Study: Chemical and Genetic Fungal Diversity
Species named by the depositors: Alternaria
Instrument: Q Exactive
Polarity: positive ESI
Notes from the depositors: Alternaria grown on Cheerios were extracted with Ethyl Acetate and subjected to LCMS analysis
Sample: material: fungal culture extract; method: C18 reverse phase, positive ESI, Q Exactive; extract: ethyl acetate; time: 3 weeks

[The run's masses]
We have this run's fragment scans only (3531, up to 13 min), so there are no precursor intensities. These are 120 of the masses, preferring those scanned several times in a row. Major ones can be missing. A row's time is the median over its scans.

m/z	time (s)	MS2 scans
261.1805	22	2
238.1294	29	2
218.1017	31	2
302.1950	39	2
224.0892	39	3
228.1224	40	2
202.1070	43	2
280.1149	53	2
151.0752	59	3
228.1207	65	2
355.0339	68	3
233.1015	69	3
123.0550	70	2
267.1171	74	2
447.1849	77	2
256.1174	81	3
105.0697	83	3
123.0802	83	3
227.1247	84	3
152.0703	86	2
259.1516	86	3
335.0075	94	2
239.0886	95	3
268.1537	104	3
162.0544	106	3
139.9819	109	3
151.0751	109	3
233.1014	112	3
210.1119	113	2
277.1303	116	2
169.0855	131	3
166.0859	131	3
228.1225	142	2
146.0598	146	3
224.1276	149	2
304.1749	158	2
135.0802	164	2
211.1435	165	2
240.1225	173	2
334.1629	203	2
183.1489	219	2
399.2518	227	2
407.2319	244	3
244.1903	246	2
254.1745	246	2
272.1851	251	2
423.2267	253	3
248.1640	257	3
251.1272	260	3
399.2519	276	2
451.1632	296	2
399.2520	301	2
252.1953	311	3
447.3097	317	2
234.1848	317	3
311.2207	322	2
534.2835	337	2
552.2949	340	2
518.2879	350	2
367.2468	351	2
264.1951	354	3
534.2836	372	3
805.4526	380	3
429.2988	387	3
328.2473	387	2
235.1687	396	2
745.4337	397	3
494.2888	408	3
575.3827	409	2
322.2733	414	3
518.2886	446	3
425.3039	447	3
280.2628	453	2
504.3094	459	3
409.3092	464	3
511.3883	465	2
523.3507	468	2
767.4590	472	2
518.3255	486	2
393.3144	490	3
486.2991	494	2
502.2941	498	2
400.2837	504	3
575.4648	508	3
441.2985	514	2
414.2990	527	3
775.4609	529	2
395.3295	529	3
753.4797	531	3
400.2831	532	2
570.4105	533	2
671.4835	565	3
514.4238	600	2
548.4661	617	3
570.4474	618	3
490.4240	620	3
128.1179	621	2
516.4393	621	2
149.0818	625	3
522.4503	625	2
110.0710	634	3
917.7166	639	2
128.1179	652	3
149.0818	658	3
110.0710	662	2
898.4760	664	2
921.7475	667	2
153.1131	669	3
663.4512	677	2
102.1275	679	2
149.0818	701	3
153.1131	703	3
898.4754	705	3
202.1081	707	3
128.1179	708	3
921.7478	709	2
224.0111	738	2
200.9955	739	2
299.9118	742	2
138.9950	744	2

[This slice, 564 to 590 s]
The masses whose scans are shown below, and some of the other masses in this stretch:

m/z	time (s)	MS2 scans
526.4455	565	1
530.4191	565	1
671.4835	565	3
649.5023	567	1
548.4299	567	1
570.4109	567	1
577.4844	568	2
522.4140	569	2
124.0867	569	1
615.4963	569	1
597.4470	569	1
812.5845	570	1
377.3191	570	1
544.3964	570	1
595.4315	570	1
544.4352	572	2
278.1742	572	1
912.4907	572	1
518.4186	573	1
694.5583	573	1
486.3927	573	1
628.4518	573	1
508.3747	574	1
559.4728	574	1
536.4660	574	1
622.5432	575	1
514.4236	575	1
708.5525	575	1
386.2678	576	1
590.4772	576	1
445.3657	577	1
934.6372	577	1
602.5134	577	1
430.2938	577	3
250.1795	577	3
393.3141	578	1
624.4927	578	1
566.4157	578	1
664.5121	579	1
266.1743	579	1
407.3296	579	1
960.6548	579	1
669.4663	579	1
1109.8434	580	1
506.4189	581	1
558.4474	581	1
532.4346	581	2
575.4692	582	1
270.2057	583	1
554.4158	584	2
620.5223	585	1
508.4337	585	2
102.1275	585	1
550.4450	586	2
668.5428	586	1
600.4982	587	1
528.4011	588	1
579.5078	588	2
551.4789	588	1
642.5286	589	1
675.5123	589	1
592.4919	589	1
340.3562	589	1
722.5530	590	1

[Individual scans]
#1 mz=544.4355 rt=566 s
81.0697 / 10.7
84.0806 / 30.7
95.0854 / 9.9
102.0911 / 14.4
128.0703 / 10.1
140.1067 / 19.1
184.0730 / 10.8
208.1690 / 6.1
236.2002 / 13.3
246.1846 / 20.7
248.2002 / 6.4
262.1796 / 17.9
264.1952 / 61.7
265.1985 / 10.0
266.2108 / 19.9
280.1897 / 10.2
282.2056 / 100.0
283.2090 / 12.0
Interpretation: Best ion formula, uncertain: C34H58NO4+. This ion alone may not settle the call.
Peak formulas, by exact mass:
- 282.2056 C16H28NO3+
- 280.1897 C16H26NO3+
- 266.2108 C16H28NO2+
- 264.1952 C16H26NO2+
- 262.1796 C16H24NO2+
- 248.2002 C16H26NO+
- 246.1846 C16H24NO+
- 236.2002 C15H26NO+
- 208.1690 C13H22NO+
- 140.1067 C8H14NO+
- 128.0703 C6H10NO2+
- 102.0911 C5H12NO+
- 95.0854 C7H11+
- 84.0806 C5H10N+
- 81.0697 C6H9+

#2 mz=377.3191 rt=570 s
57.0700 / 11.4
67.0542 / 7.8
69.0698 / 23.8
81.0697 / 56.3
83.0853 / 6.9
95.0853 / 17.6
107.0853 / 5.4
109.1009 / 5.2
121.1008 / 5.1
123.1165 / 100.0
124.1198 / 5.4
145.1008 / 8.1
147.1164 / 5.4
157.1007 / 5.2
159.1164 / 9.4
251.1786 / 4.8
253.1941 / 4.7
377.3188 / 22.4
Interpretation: Likely formula C28H44O2 ([M+H-2H2O]+, ion C28H41+). Class: Steroids and steroid derivatives.
Peak formulas, by exact mass:
- 377.3188 C28H41+ (precursor)
- 253.1941 C19H25+
- 251.1786 C19H23+
- 159.1164 C12H15+
- 157.1007 C12H13+
- 147.1164 C11H15+
- 145.1008 C11H13+
- 123.1165 C9H15+
- 121.1008 C9H13+
- 109.1009 C8H13+
- 107.0853 C8H11+
- 95.0853 C7H11+
- 83.0853 C6H11+
- 81.0697 C6H9+
- 69.0698 C5H9+
- 67.0542 C5H7+
- 57.0700 C4H9+
Possible structures for C28H44O2 [M+H-2H2O]+ (probability):
- 19% 5,6-Epoxyergosterol, CC(C)C(C)C=CC(C)C1CCC2C3=CC4OC45CC(O)CCC5(C)C3CCC21C
- 4% CC(C)C(C)C=CC(C)C1CCC2C3=CCC4(O)CC(O)CCC4(C)C3=CCC21C (in silico)
- 4% CC(C)C(C)C=CC(C)C1CCC2C3=CC(O)C4=CC(O)CCC4(C)C3CCC21C (in silico)
- 73% something else

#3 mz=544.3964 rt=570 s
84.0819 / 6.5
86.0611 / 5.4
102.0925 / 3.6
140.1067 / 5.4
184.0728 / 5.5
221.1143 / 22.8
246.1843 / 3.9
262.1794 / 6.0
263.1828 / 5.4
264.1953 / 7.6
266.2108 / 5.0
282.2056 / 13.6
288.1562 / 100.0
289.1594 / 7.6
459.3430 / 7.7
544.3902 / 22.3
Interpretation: The ion is C31H55NNaO5+. This ion alone may not settle the call.
Peak formulas, by exact mass:
- 544.3902 C31H55NNaO5+ (precursor)
- 459.3430 C27H48NaO4+ (loss of C4H7NO)
- 288.1562 C15H23NNaO3+
- 282.2056 C16H28NO3+
- 266.2108 C16H28NO2+
- 264.1953 C16H26NO2+
- 262.1794 C16H24NO2+
- 221.1143 C11H18NaO3+
- 140.1067 C8H14NO+

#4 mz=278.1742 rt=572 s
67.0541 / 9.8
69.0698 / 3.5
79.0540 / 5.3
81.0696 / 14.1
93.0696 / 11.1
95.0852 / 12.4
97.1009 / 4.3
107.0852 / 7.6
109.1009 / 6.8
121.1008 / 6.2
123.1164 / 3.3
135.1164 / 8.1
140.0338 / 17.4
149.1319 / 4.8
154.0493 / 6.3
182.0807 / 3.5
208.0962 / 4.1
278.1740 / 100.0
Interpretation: Likely formula C16H23NO3 ([M+H]+, ion C16H24NO3+).
Peak formulas, by exact mass:
- 278.1740 C16H24NO3+ (precursor)
- 208.0962 C11H14NO3+ (loss of C5H10)
- 182.0807 C9H12NO3+ (loss of C7H12)
- 154.0493 C7H8NO3+
- 149.1319 C11H17+
- 140.0338 C6H6NO3+
- 135.1164 C10H15+
- 123.1164 C9H15+
- 121.1008 C9H13+
- 109.1009 C8H13+
- 107.0852 C8H11+
- 97.1009 C7H13+
- 95.0852 C7H11+
- 93.0696 C7H9+
- 81.0696 C6H9+
- 79.0540 C6H7+
- 69.0698 C5H9+
- 67.0541 C5H7+
Possible structures for C16H23NO3 [M+H]+ (probability):
- 18% Cordypyridone B, C=CC1(C)CC(C)CC(C)C1c1c(O)ccn(O)c1=O
- 8% CC1CC(C)C2c3c(ccn(O)c3=O)OC(C)C2(C)C1
- 4% Asperpyridone A, COn1ccc2c(c1=O)C1C(C)CC(C)CC1C(C)O2
- 4% Hypocrellutin A, CC1CC(C)C2c3c(ccn(O)c3=O)OC(C)(C1)C2C
- 3% Methyl pyridoxatin, C=CC1CC(C)CC(C)C1c1c(O)ccn(OC)c1=O
- 63% something else

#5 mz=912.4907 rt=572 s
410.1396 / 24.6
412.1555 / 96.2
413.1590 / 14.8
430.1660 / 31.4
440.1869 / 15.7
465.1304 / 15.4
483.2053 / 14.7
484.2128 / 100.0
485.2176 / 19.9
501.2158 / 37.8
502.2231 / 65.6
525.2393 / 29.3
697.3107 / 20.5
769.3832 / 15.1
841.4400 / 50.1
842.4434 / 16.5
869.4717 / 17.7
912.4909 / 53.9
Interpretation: No formula scored well. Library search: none.

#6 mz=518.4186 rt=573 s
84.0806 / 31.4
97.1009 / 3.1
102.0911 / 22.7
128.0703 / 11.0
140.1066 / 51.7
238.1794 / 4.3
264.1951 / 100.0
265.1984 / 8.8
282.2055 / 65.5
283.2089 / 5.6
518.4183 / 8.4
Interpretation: Best ion formula, uncertain: C32H56NO4+. This ion alone may not settle the call.
Peak formulas, by exact mass:
- 518.4183 C32H56NO4+ (precursor)
- 282.2055 C16H28NO3+
- 264.1951 C16H26NO2+
- 238.1794 C14H24NO2+
- 140.1066 C8H14NO+
- 128.0703 C6H10NO2+
- 102.0911 C5H12NO+
- 84.0806 C5H10N+

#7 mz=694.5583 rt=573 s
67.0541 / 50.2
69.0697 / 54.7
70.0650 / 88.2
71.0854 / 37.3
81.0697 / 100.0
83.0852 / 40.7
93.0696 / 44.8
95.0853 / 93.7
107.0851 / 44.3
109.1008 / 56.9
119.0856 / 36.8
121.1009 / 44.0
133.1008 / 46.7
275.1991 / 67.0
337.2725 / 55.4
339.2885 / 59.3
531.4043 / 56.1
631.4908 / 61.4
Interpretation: Best ion formula, uncertain: C41H76NO7+.
Peak formulas, by exact mass:
- 631.4908 C39H67O6+
- 339.2885 C21H39O3+
- 337.2725 C21H37O3+
- 275.1991 C18H27O2+
- 133.1008 C10H13+
- 121.1009 C9H13+
- 119.0856 C9H11+
- 109.1008 C8H13+
- 107.0851 C8H11+
- 95.0853 C7H11+
- 93.0696 C7H9+
- 83.0852 C6H11+
- 81.0697 C6H9+
- 71.0854 C5H11+
- 69.0697 C5H9+
- 67.0541 C5H7+

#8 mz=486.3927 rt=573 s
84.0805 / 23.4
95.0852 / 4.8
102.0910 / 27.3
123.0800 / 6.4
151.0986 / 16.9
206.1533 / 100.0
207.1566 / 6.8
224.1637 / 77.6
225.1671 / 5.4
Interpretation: Best ion formula, uncertain: C31H52NO3+. This ion alone may not settle the call.
Peak formulas, by exact mass:
- 224.1637 C13H22NO2+
- 206.1533 C13H20NO+
- 151.0986 C9H13NO+•
- 123.0800 C8H11O+
- 102.0910 C5H12NO+
- 95.0852 C7H11+
- 84.0805 C5H10N+

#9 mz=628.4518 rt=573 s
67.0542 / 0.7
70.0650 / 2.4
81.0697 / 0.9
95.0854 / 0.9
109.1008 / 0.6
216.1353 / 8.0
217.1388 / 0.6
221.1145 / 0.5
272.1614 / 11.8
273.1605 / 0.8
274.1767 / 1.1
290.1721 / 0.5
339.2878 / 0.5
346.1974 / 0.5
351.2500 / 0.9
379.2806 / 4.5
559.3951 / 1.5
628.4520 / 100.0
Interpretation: By mass alone: 95.0854 C7H11+, 81.0697 C6H9+, 70.0650 C4H8N+, 67.0542 C5H7+. No formula scored well. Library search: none.

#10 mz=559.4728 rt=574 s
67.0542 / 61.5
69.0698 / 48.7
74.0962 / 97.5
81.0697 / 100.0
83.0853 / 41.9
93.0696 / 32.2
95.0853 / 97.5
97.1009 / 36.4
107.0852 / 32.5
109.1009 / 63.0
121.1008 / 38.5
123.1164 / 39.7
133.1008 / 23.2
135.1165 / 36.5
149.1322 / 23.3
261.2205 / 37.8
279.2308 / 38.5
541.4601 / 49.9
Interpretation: Best ion formula, uncertain: C36H63O4+.
Peak formulas, by exact mass:
- 541.4601 C36H61O3+ (loss of H2O)
- 279.2308 C18H31O2+
- 261.2205 C18H29O+
- 149.1322 C11H17+
- 135.1165 C10H15+
- 133.1008 C10H13+
- 123.1164 C9H15+
- 121.1008 C9H13+
- 109.1009 C8H13+
- 107.0852 C8H11+
- 97.1009 C7H13+
- 95.0853 C7H11+
- 93.0696 C7H9+
- 83.0853 C6H11+
- 81.0697 C6H9+
- 69.0698 C5H9+
- 67.0542 C5H7+

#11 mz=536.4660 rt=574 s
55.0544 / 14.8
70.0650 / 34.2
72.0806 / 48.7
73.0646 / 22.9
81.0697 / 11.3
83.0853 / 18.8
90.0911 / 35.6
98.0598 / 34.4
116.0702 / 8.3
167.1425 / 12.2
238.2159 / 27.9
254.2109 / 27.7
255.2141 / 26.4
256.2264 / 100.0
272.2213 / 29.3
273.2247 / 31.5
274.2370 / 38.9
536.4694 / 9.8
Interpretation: Likely formula C33H61NO4 ([M+H]+, ion C33H62NO4+).
Peak formulas, by exact mass:
- 536.4694 C33H62NO4+ (precursor)
- 274.2370 C15H32NO3+
- 272.2213 C15H30NO3+
- 256.2264 C15H30NO2+
- 254.2109 C15H28NO2+
- 238.2159 C15H28NO+
- 167.1425 C11H19O+
- 116.0702 C5H10NO2+
- 98.0598 C5H8NO+
- 90.0911 C4H12NO+
- 83.0853 C6H11+
- 81.0697 C6H9+
- 73.0646 C4H9O+
- 72.0806 C4H10N+
- 70.0650 C4H8N+
- 55.0544 C4H7+

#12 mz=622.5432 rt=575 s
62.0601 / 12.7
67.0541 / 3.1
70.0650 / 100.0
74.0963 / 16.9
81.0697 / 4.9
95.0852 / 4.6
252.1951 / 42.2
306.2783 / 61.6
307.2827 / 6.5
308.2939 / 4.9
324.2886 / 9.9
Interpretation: By mass alone: 74.0963 C4H12N+, 70.0650 C4H8N+, 62.0601 C2H8NO+. No formula scored well. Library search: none.

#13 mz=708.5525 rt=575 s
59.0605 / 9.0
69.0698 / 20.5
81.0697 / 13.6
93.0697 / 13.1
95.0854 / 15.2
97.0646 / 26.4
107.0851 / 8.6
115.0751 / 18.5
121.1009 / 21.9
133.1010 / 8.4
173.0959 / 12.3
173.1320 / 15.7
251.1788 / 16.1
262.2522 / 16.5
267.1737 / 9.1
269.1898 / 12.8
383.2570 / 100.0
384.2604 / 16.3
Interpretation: By mass alone: 173.1320 C13H17+, 133.1010 C10H13+, 121.1009 C9H13+, 115.0751 C6H11O2+, 107.0851 C8H11+, 97.0646 C6H9O+, 95.0854 C7H11+, 93.0697 C7H9+, 81.0697 C6H9+, 69.0698 C5H9+, 59.0605 C2H7N2+. Tentative formulas, best first: C45H74NO5+, score 0.16. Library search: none.

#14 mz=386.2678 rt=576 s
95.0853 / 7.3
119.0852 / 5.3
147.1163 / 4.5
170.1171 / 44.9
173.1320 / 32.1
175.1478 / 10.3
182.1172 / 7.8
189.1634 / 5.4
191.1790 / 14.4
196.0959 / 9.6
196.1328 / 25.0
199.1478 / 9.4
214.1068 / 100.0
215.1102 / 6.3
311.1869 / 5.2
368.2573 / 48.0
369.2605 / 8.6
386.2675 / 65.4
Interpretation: Likely formula C24H35NO3 ([M+H]+, ion C24H36NO3+).
Peak formulas, by exact mass:
- 386.2675 C24H36NO3+ (precursor)
- 368.2573 C24H34NO2+ (loss of H2O)
- 199.1478 C15H19+
- 196.1328 C11H18NO2+
- 196.0959 C10H14NO3+
- 191.1790 C14H23+
- 189.1634 C14H21+
- 182.1172 C10H16NO2+
- 175.1478 C13H19+
- 173.1320 C13H17+
- 170.1171 C9H16NO2+
- 147.1163 C11H15+
- 119.0852 C9H11+
- 95.0853 C7H11+

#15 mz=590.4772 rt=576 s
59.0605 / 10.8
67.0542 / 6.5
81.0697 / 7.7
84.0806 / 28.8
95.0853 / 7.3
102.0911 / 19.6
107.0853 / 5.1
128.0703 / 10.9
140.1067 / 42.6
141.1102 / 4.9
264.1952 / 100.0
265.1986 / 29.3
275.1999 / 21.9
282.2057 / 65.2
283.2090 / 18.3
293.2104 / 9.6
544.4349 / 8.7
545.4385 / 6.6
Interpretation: Best ion formula, uncertain: C36H64NO5+. This scan alone may not settle the call.
Peak formulas, by exact mass:
- 544.4349 C34H58NO4+ (loss of C2H6O)
- 293.2104 C18H29O3+
- 282.2057 C16H28NO3+
- 275.1999 C18H27O2+
- 264.1952 C16H26NO2+
- 107.0853 C8H11+
- 95.0853 C7H11+
- 81.0697 C6H9+
- 67.0542 C5H7+

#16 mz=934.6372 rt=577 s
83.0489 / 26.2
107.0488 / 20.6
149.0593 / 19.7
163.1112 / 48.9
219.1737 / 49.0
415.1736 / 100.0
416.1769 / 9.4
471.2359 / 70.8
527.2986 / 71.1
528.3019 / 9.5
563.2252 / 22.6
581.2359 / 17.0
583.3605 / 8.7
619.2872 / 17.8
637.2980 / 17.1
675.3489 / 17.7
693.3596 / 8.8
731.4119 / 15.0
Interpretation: Likely CC(C)(C)c1cc(CCC(=O)OCC(CO)(COC(=O)CCc2cc(C(C)(C)C)c(O)c(C(C)(C)C)c2)COC(=O)CCc2cc(C(C)(C)C)c(O)c(C(C)(C)C)c2)cc(C(C)(C)C)c1O (C56H84O10, [M+NH4]+).
Peak formulas, by exact mass:
- 693.3596 C40H53O10+
- 637.2980 C36H45O10+
- 583.3605 C35H51O7+
- 581.2359 C32H37O10+
- 527.2986 C31H43O7+
- 471.2359 C27H35O7+
- 415.1736 C23H27O7+
- 219.1737 C15H23O+ (*Cc1cc(C(C)(C)C)c(O)c(C(C)(C)C)c1)
- 163.1112 C11H15O+
- 149.0593 C9H9O2+
- 107.0488 C7H7O+ hydroxybenzyl
- 83.0489 C5H7O+
Possible structures for C56H84O10 [M+NH4]+ (probability):
- 75% CC(C)(C)c1cc(CCC(=O)OCC(CO)(COC(=O)CCc2cc(C(C)(C)C)c(O)c(C(C)(C)C)c2)COC(=O)CCc2cc(C(C)(C)C)c(O)c(C(C)(C)C)c2)cc(C(C)(C)C)c1O
- 25% something else

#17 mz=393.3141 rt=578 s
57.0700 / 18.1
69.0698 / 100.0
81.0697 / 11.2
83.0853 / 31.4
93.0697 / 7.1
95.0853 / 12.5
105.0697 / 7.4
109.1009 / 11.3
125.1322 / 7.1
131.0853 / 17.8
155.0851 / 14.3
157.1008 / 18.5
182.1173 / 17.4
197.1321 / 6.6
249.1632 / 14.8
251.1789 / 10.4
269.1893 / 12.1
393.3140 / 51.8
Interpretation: The ion is C28H41O+. Class: Steroids and steroid derivatives.
Peak formulas, by exact mass:
- 393.3140 C28H41O+ (precursor)
- 269.1893 C19H25O+
- 251.1789 C19H23+
- 249.1632 C19H21+
- 197.1321 C15H17+
- 157.1008 C12H13+
- 155.0851 C12H11+
- 131.0853 C10H11+
- 125.1322 C9H17+
- 109.1009 C8H13+
- 105.0697 C8H9+
- 95.0853 C7H11+
- 93.0697 C7H9+
- 83.0853 C6H11+
- 81.0697 C6H9+
- 69.0698 C5H9+
- 57.0700 C4H9+

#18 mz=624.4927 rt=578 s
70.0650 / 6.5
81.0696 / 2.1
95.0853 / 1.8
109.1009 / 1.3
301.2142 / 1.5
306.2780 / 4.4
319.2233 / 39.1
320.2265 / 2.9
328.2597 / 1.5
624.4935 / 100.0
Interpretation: Best ion formula, uncertain: C38H67NNaO4+. This ion alone may not settle the call.
Peak formulas, by exact mass:
- 624.4935 C38H67NNaO4+ (precursor)
- 319.2233 C18H32NaO3+
- 306.2780 C20H36NO+
- 95.0853 C7H11+
- 81.0696 C6H9+
- 70.0650 C4H8N+

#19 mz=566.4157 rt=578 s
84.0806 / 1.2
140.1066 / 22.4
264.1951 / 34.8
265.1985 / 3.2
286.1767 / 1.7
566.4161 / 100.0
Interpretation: By mass alone: 140.1066 C8H14NO+. Tentative formulas, best first: C31H56N3O6+, score 0.37. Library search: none.

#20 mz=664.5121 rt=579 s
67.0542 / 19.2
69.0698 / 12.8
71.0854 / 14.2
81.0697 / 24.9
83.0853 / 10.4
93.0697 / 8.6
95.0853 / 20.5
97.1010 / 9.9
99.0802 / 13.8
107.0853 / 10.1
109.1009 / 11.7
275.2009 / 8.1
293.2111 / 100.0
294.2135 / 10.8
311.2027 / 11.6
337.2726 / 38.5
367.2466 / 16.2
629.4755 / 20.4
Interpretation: Likely formula C39H66O7 ([M+NH4]+, ion C39H70NO7+). This scan alone may not settle the call.
Peak formulas, by exact mass:
- 629.4755 C39H65O6+ (loss of H2O + NH3)
- 367.2466 C21H35O5+
- 337.2726 C21H37O3+
- 293.2111 C18H29O3+
- 109.1009 C8H13+
- 107.0853 C8H11+
- 99.0802 C6H11O+
- 97.1010 C7H13+
- 95.0853 C7H11+
- 93.0697 C7H9+
- 83.0853 C6H11+
- 81.0697 C6H9+
- 71.0854 C5H11+
- 69.0698 C5H9+
- 67.0542 C5H7+

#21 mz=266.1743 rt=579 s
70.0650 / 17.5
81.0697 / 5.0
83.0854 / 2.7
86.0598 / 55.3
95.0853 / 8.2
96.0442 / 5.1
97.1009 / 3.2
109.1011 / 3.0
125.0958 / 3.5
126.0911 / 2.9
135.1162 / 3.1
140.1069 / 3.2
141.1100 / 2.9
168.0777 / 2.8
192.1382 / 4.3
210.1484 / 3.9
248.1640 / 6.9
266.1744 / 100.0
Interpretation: The ion is C15H24NO3+.
Peak formulas, by exact mass:
- 266.1744 C15H24NO3+ (precursor)
- 248.1640 C15H22NO2+ (loss of H2O)
- 210.1484 C12H20NO2+ (loss of C3H4O)
- 192.1382 C12H18NO+ (loss of C3H6O2)
- 140.1069 C8H14NO+
- 135.1162 C10H15+
- 126.0911 C7H12NO+
- 125.0958 C8H13O+
- 109.1011 C8H13+
- 97.1009 C7H13+
- 96.0442 C5H6NO+
- 95.0853 C7H11+
- 86.0598 C4H8NO+
- 83.0854 C6H11+
- 81.0697 C6H9+
- 70.0650 C4H8N+

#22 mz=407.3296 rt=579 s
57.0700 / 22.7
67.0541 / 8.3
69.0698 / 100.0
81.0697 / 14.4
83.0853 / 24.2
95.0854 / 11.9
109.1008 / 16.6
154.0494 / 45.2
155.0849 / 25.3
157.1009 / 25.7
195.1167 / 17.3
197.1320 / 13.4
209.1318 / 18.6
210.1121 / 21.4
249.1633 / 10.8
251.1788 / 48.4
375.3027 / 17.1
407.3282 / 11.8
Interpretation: Best ion formula, uncertain: C29H43O+.
Peak formulas, by exact mass:
- 407.3282 C29H43O+ (precursor)
- 375.3027 C28H39+ (loss of CH4O)
- 251.1788 C19H23+
- 249.1633 C19H21+
- 209.1318 C16H17+
- 197.1320 C15H17+
- 195.1167 C15H15+
- 157.1009 C12H13+
- 155.0849 C12H11+
- 109.1008 C8H13+
- 95.0854 C7H11+
- 83.0853 C6H11+
- 81.0697 C6H9+
- 69.0698 C5H9+
- 67.0541 C5H7+
- 57.0700 C4H9+
Possible structures for C29H46O3 [M+H-2H2O]+ (probability):
- 17% COC1C=C2C(=CCC3(C)C2CCC3C(C)C=CC(C)C(C)C)C2(C)CCC(O)CC12O
- 83% something else

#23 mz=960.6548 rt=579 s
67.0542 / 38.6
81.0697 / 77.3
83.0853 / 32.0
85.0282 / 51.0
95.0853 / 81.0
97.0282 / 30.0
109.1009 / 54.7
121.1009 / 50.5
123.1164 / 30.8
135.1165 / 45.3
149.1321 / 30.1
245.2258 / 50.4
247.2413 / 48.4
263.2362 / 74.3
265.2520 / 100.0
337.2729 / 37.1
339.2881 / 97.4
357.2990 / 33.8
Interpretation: Best ion formula, uncertain: C51H94NO15+.
Peak formulas, by exact mass:
- 357.2990 C21H41O4+
- 339.2881 C21H39O3+
- 337.2729 C21H37O3+
- 265.2520 C18H33O+
- 263.2362 C18H31O+
- 247.2413 C18H31+
- 245.2258 C18H29+
- 149.1321 C11H17+
- 135.1165 C10H15+
- 123.1164 C9H15+
- 121.1009 C9H13+
- 109.1009 C8H13+
- 97.0282 C5H5O2+
- 95.0853 C7H11+
- 85.0282 C4H5O2+
- 83.0853 C6H11+
- 81.0697 C6H9+
- 67.0542 C5H7+

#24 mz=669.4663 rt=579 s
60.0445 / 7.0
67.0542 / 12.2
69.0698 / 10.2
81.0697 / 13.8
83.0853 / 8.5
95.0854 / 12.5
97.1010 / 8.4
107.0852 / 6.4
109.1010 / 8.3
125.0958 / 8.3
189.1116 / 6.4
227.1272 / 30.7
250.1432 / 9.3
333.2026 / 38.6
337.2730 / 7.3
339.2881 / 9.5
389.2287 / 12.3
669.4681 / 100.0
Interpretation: Appears at about the same time as scan 20, and the two masses fit one molecule, C39H66O7, as [M+NH4]+ there and [M+Na]+ here. So this ion is probably C39H66NaO7+.
Peak formulas, by exact mass:
- 669.4681 C39H66NaO7+ (precursor)
- 389.2287 C21H34NaO5+
- 339.2881 C21H39O3+
- 337.2730 C21H37O3+
- 333.2026 C18H30NaO4+
- 227.1272 C12H19O4+
- 189.1116 C9H17O4+
- 125.0958 C8H13O+
- 109.1010 C8H13+
- 107.0852 C8H11+
- 97.1010 C7H13+
- 95.0854 C7H11+
- 83.0853 C6H11+
- 81.0697 C6H9+
- 69.0698 C5H9+
- 67.0542 C5H7+

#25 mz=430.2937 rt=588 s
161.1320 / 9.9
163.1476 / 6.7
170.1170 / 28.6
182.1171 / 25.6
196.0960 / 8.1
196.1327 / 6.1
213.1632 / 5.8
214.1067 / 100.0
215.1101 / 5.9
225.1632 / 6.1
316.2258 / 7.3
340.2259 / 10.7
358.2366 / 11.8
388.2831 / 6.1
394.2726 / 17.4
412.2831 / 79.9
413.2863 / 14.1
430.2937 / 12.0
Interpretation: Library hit: C1(C)OC1(C)C1C=CC2CC(C)CC(C)C2C1C(=O)c1c(O)c(C(C)CC)n(C)c1O; C26H39NO4; [M+H]+. No standard was run, so an isomer is possible.
Peak formulas, by exact mass:
- 430.2937 C26H40NO4+ (precursor)
- 412.2831 C26H38NO3+ (loss of H2O)
- 394.2726 C26H36NO2+ (loss of 2 H2O)
- 388.2831 C24H38NO3+ (loss of C2H2O)
- 358.2366 C22H32NO3+ (*C1C=CC2CC(C)CC(C)C2C1C(=O)c1c(O)c(C(C)CC)n(C)c1O)
- 340.2259 C22H30NO2+ (loss of C4H10O2)
- 316.2258 C20H30NO2+
- 225.1632 C17H21+
- 214.1067 C10H16NO4+
- 213.1632 C16H21+
- 196.1327 C11H18NO2+
- 196.0960 C10H14NO3+ (*C(=O)c1c(O)c(C(C)CC)n(C)c1O)
- 182.1171 C10H16NO2+
- 170.1170 C9H16NO2+ (*c1c(O)c(C(C)CC)n(C)c1O)
- 163.1476 C12H19+
- 161.1320 C12H17+

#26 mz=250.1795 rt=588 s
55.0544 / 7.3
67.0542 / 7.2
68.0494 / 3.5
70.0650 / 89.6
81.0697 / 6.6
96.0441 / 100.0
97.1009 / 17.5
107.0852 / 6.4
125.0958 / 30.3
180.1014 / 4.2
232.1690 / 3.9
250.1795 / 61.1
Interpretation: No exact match. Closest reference: *N1C=CCC1 with * = one 11:1;O3 acyl chain ([M+H-H2O]+ 266.1751), shifted by -15.9949 (-O). Ion formula C15H24NO2+. The link is tentative.
Peak formulas, by exact mass:
- 250.1795 C15H24NO2+ (precursor)
- 232.1690 C15H22NO+ (loss of H2O)
- 180.1014 C10H14NO2+ (loss of C5H10)
- 125.0958 C8H13O+
- 107.0852 C8H11+
- 97.1009 C7H13+
- 96.0441 C5H6NO+
- 81.0697 C6H9+
- 70.0650 C4H8N+
- 68.0494 C4H6N+
- 67.0542 C5H7+
- 55.0544 C4H7+

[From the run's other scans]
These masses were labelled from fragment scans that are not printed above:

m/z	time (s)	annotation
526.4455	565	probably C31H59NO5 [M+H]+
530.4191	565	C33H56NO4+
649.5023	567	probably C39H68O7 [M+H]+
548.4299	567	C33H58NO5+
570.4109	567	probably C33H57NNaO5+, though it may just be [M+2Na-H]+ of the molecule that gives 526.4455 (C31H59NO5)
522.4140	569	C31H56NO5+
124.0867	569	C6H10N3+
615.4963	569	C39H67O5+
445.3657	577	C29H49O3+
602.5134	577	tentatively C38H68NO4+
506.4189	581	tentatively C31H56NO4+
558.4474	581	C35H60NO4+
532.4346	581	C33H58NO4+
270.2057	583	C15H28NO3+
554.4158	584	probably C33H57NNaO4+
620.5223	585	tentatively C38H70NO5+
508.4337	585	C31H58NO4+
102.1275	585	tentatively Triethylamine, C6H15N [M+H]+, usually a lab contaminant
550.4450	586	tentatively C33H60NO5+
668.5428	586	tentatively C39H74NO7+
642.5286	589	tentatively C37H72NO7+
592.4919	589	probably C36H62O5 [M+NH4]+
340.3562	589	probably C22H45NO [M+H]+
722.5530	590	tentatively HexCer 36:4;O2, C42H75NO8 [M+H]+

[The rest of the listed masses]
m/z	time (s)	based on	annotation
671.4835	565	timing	probably [M+Na]+ of the molecule that gives 649.5023 (C39H68O7)
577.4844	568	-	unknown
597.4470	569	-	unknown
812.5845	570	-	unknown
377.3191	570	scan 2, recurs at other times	probably C28H44O2 [M+H-2H2O]+ (perhaps background, or a peak's tail)
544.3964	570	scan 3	probably C31H55NNaO5+
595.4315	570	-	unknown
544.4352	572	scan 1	tentatively C34H58NO4+
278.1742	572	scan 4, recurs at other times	probably C16H23NO3 [M+H]+ (perhaps background, or a peak's tail)
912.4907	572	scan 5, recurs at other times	unknown (perhaps background, or a peak's tail)
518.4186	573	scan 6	tentatively C32H56NO4+
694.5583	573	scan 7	tentatively C41H76NO7+
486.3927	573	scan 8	tentatively C31H52NO3+
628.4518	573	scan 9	unknown
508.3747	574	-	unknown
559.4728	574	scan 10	tentatively C36H63O4+
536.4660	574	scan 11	probably C33H61NO4 [M+H]+
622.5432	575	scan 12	unknown
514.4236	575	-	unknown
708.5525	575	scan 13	unknown
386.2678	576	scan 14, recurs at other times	probably C24H35NO3 [M+H]+ (perhaps background, or a peak's tail)
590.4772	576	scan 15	tentatively C36H64NO5+
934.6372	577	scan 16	likely CC(C)(C)c1cc(CCC(=O)OCC(CO)(COC(=O)CCc2cc(C(C)(C)C)c(O)c(C(C)(C)C)c2)COC(=O)CCc2cc(C(C)(C)C)c(O)c(C(C)(C)C)c2)cc(C(C)(C)C)c1O, C56H84O10 [M+NH4]+, usually a lab contaminant
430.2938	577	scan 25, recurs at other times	putatively CCC(C)c1c(O)c(C(=O)C2C3C(C)CC(C)CC3C=CC2C2(C)OC2C)c(O)n1C, C26H39NO4 [M+H]+ (perhaps background, or a peak's tail)
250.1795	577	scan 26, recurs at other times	C15H24NO2+ (perhaps background, or a peak's tail)
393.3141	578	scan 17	C28H41O+
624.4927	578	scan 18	tentatively C38H67NNaO4+
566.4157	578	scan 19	unknown
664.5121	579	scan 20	probably C39H66O7 [M+NH4]+
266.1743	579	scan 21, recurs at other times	C15H24NO3+ (perhaps background, or a peak's tail)
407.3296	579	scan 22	tentatively C29H43O+
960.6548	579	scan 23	tentatively C51H94NO15+
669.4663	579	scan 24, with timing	probably [M+Na]+ of the molecule that gives 664.5121 (C39H66O7)
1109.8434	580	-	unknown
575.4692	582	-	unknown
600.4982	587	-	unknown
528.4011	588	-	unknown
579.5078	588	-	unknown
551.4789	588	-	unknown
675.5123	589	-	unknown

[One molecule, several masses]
- At 567 s, 2 masses probably come from one molecule, C39H68O7: 649.5023 [M+H]+ and 671.4835 [M+Na]+.
- At 579 s, 2 masses probably come from one molecule, C39H66O7: 664.5121 [M+NH4]+ and 669.4663 [M+Na]+.